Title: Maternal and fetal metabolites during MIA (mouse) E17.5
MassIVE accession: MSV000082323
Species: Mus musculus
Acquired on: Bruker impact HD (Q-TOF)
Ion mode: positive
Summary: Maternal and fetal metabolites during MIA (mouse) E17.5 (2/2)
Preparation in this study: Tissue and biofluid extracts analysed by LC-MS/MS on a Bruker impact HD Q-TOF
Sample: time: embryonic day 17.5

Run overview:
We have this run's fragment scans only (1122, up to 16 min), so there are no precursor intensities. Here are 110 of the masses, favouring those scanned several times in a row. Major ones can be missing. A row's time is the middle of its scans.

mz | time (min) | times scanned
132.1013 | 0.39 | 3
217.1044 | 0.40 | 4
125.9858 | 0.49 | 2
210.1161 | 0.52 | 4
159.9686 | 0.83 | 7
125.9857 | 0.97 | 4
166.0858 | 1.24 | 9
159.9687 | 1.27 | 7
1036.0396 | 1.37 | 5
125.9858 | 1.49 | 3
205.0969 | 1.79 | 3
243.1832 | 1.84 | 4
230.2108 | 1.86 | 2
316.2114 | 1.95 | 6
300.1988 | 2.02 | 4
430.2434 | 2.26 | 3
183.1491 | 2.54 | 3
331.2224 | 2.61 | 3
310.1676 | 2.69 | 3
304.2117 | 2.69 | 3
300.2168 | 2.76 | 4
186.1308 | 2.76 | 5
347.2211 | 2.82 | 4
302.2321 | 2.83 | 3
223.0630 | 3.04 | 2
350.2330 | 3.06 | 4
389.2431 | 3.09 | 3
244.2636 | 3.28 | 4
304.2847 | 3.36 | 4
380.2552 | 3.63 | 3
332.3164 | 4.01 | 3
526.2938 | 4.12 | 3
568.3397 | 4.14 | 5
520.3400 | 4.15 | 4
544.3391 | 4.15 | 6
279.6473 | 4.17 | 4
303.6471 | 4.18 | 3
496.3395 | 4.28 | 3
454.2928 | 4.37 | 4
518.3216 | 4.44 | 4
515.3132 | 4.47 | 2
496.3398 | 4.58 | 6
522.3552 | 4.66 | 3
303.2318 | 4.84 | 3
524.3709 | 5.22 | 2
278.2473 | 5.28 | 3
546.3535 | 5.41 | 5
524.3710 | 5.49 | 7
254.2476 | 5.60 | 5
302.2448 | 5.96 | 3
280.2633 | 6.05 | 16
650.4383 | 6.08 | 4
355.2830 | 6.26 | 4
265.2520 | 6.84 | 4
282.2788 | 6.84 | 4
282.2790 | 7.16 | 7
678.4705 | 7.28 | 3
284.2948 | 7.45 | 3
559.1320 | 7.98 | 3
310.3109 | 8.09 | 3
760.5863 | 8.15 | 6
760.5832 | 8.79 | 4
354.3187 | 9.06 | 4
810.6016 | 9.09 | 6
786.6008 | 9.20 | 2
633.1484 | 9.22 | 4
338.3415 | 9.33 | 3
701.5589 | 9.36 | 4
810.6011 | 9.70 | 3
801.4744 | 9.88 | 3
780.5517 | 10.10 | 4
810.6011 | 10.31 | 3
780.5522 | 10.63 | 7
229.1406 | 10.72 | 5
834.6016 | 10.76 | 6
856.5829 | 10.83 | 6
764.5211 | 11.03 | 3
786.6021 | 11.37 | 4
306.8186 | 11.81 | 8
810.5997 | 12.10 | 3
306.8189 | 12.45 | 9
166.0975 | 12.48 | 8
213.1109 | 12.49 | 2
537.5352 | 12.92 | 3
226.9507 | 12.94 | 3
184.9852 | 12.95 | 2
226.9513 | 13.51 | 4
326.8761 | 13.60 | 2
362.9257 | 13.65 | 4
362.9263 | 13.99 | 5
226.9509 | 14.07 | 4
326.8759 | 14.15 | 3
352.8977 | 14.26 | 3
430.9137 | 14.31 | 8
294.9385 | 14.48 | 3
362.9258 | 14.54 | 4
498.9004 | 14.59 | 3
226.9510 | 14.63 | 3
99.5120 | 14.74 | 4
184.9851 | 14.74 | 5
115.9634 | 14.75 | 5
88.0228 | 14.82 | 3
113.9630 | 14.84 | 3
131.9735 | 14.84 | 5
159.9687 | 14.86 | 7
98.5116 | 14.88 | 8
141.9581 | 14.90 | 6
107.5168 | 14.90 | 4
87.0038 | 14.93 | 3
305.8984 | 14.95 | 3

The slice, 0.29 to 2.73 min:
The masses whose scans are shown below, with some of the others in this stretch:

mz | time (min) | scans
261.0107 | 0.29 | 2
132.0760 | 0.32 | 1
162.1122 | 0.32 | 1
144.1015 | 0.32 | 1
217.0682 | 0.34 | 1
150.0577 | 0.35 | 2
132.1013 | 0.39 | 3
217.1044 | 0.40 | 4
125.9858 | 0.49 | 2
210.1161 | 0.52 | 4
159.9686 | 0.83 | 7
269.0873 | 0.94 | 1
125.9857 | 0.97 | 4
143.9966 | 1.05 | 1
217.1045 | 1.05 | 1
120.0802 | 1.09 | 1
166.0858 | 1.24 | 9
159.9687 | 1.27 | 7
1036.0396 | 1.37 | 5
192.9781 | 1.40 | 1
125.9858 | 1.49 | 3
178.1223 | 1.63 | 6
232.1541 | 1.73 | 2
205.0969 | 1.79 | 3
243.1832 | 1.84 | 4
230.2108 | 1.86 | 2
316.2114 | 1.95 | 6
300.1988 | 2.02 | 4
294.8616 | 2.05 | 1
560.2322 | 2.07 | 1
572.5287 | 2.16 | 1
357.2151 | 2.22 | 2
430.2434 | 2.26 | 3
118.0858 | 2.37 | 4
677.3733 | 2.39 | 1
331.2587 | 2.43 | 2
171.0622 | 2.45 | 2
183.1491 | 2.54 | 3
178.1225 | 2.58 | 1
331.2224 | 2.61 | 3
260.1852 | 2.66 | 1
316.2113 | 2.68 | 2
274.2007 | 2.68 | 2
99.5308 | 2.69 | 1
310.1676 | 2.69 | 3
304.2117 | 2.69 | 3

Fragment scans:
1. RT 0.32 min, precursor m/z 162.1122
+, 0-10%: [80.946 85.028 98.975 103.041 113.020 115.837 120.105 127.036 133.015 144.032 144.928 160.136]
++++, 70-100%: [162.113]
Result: Tentative composition C7H16NO3+.

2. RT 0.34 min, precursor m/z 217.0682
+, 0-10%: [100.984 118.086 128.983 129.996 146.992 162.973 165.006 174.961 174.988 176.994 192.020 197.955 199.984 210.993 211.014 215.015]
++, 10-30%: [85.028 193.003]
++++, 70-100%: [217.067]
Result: Tentative composition C7H14NaO6+. This spectrum alone may not be enough to confirm it.

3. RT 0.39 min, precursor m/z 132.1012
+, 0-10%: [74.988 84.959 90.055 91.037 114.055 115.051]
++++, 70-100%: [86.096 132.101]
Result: Likely formula C6H13NO2 ([M+H]+, ion C6H14NO2+). Estimated probability 0.99.
Structure candidates for C6H13NO2 [M+H]+, most likely first: Leucine, CC(C)CC(N)C(=O)O: 0.25; 2-(propylamino)propanoic acid, CCCNC(C)C(=O)O: 0.04; 2-(propan-2-ylamino)propanoic acid, CC(C)NC(C)C(=O)O: 0.04; none of these: 0.67
Assigned peaks: 86.096 C5H12N+; 132.101 C6H14NO2+ (precursor)

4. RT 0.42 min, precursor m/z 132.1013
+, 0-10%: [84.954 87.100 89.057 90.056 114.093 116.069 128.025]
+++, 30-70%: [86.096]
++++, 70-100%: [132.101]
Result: Likely formula C6H13NO2 ([M+H]+, ion C6H14NO2+). This scan alone may not settle the call. Estimated probability 0.92.
Structure candidates for C6H13NO2 [M+H]+, most likely first: Leucine, CC(C)CC(N)C(=O)O: 0.45; 2-(propylamino)propanoic acid, CCCNC(C)C(=O)O: 0.04; 2-(propan-2-ylamino)propanoic acid, CC(C)NC(C)C(=O)O: 0.03; none of these: 0.48
Assigned peaks: 86.096 C5H12N+; 132.101 C6H14NO2+ (precursor)

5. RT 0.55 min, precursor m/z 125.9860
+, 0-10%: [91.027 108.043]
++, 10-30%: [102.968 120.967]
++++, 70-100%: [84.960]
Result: Probably not a sample metabolite as such: calcium adduct ion, CaC3H4NO2+. This scan alone may not settle the call. Estimated probability 0.80.

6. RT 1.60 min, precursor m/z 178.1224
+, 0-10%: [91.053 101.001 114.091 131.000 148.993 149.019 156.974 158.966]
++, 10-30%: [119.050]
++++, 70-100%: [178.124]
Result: Likely formula C11H15NO ([M+H]+, ion C11H16NO+). Estimated probability 0.95.
Assigned peaks: 91.053 C7H7+; 114.091 C6H12NO+; 119.050 C8H7O+; 178.124 C11H16NO+ (precursor)

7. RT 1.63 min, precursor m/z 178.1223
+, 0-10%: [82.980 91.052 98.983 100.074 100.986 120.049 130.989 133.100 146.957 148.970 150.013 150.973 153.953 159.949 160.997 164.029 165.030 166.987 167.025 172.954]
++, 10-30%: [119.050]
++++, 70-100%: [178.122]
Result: Likely formula C11H15NO ([M+H]+, ion C11H16NO+).

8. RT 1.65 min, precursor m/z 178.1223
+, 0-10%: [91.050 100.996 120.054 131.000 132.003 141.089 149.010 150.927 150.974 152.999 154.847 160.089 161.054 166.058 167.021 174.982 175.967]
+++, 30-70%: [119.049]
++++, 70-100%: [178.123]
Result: Composition C11H16NO+; not identified further. Estimated probability 0.96.
Assigned peaks: 119.049 C8H7O+; 178.123 C11H16NO+ (precursor)

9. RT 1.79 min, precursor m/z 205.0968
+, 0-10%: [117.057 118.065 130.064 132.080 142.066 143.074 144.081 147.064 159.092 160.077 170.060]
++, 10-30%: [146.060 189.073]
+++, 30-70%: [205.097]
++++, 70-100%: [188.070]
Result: Neutral formula C11H12N2O2 ([M+H]+); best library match Tryptophan, SMILES NC(Cc1c[nH]c2ccccc12)C(=O)O. Alternative with the same formula: O=C(O)CNCc1c[nH]c2ccccc12.
Assigned peaks: 118.065 C8H8N+; 132.080 C9H10N+; 144.081 C10H10N+; 146.060 C9H8NO+; 159.092 C10H11N2+; 170.060 C11H8NO+; 188.070 C11H10NO2+; 205.097 C11H13N2O2+ (precursor)

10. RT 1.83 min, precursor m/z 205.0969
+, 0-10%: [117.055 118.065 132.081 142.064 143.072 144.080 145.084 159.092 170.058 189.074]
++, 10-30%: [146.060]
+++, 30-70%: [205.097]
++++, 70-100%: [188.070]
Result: Putatively Tryptophan (C11H12N2O2, [M+H]+): NC(Cc1c[nH]c2ccccc12)C(=O)O Alternative with the same formula: O=C(O)CNCc1c[nH]c2ccccc12.
Assigned peaks: 118.065 C8H8N+; 132.081 C9H10N+; 144.080 C10H10N+; 146.060 C9H8NO+; 159.092 C10H11N2+; 188.070 C11H10NO2+; 205.097 C11H13N2O2+ (precursor)

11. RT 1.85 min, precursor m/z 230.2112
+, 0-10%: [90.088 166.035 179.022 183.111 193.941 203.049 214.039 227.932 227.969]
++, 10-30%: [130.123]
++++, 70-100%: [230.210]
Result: Tentative composition C13H28NO2+.

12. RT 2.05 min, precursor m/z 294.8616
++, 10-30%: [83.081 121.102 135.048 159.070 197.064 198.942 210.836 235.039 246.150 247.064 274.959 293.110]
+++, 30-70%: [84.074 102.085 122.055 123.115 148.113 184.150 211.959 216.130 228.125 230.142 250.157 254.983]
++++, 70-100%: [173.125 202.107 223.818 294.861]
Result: Not annotated.

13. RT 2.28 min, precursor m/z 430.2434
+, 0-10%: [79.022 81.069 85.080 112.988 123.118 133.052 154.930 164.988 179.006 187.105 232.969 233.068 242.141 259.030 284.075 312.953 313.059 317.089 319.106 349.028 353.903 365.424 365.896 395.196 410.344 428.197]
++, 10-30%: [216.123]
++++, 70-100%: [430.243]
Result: Composition C21H36NO8+; not identified further. This scan alone may not settle the call.

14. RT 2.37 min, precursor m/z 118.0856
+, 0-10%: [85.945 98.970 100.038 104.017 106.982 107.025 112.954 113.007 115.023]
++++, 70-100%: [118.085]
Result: Composition C5H12NO2+; not identified further. This scan alone may not settle the call.

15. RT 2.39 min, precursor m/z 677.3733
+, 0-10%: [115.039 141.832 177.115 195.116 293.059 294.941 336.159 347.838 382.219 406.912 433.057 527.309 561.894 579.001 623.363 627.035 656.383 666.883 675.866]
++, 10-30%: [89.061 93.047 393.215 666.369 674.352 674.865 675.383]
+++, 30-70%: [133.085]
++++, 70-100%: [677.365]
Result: Not annotated.

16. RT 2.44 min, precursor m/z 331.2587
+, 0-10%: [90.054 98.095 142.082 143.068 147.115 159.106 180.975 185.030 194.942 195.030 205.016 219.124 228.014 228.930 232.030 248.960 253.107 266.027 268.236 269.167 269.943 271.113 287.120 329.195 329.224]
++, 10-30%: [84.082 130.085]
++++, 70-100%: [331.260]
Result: Composition C17H35N2O4+; not identified further. This scan alone may not settle the call.

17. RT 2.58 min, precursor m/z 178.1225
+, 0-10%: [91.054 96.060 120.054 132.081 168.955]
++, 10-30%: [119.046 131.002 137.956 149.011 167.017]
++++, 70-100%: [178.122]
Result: Composition C11H16NO+; not identified further. This scan alone may not settle the call.

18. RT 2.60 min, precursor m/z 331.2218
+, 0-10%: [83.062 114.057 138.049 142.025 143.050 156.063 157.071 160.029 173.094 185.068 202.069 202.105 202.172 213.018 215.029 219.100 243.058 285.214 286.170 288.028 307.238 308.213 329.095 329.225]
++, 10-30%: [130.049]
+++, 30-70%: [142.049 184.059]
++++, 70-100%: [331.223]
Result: Composition C16H31N2O5+; not identified further. This scan alone may not settle the call.

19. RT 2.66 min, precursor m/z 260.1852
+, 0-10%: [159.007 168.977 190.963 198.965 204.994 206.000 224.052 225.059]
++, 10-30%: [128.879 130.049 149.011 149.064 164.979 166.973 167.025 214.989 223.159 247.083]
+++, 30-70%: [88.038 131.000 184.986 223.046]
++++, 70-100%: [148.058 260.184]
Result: Tentative composition C13H26NO4+. This scan alone may not settle the call. Some main peaks are unassigned, so the spectrum may be mixed.

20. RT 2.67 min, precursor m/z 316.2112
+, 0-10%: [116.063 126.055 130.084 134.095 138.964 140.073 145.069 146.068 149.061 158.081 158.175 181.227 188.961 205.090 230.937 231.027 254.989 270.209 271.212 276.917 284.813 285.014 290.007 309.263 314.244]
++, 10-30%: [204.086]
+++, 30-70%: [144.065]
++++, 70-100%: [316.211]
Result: Likely formula C16H29NO5 ([M+H]+, ion C16H30NO5+). This scan alone may not settle the call. Estimated probability 0.74.
Assigned peaks: 144.065 C6H10NO3+; 158.081 C7H12NO3+; 204.086 C8H14NO5+; 316.211 C16H30NO5+ (precursor)

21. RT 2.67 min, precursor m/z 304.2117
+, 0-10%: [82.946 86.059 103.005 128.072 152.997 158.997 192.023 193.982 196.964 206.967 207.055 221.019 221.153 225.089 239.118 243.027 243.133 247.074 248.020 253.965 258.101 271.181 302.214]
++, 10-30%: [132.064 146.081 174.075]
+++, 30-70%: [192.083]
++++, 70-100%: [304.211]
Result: Not annotated.

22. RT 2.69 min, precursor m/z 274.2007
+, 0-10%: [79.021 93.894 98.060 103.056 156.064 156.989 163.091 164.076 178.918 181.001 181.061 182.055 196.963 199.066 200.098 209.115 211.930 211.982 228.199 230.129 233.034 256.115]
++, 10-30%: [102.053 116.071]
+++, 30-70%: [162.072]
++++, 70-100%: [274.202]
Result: Tentative composition C14H28NO4+. This scan alone may not settle the call.

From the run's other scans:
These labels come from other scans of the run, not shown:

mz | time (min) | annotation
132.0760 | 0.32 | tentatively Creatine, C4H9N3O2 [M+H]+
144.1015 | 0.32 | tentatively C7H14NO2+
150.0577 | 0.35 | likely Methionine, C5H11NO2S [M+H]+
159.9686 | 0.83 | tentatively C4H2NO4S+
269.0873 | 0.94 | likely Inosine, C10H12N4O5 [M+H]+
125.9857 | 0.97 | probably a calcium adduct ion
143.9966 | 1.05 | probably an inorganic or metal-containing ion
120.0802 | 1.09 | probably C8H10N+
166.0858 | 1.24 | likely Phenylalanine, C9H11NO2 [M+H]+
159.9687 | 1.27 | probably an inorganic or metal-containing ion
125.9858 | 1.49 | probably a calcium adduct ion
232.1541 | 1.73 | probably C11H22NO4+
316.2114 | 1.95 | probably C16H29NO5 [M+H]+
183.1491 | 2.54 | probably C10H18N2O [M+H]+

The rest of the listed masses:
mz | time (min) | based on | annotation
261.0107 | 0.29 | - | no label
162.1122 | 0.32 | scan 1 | tentatively C7H16NO3+
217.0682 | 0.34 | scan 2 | tentatively C7H14NaO6+
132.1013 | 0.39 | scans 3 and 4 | probably C6H13NO2 [M+H]+
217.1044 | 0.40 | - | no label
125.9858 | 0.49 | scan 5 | probably a calcium adduct ion
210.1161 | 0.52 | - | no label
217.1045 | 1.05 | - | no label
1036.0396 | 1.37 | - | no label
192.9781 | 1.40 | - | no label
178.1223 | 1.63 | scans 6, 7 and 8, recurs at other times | probably C11H15NO [M+H]+ (perhaps background, or a peak's tail)
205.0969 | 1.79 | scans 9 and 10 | putatively Tryptophan or an isomer, C11H12N2O2 [M+H]+
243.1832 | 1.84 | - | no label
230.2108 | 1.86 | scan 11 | tentatively C13H28NO2+
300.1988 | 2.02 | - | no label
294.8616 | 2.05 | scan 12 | no label
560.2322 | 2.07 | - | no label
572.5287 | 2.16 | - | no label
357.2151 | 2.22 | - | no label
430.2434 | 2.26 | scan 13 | probably C21H36NO8+
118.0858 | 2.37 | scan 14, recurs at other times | probably C5H12NO2+ (perhaps background, or a peak's tail)
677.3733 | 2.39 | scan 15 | no label
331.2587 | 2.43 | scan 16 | probably C17H35N2O4+
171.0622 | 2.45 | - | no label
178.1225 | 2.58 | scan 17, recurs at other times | probably C11H16NO+ (perhaps background, or a peak's tail)
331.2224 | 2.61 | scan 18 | probably C16H31N2O5+
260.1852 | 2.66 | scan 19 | tentatively C13H26NO4+ (the spectrum may be mixed)
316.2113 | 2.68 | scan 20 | probably C16H29NO5 [M+H]+
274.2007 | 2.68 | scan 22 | tentatively C14H28NO4+
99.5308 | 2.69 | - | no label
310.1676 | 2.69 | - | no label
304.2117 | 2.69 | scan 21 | no label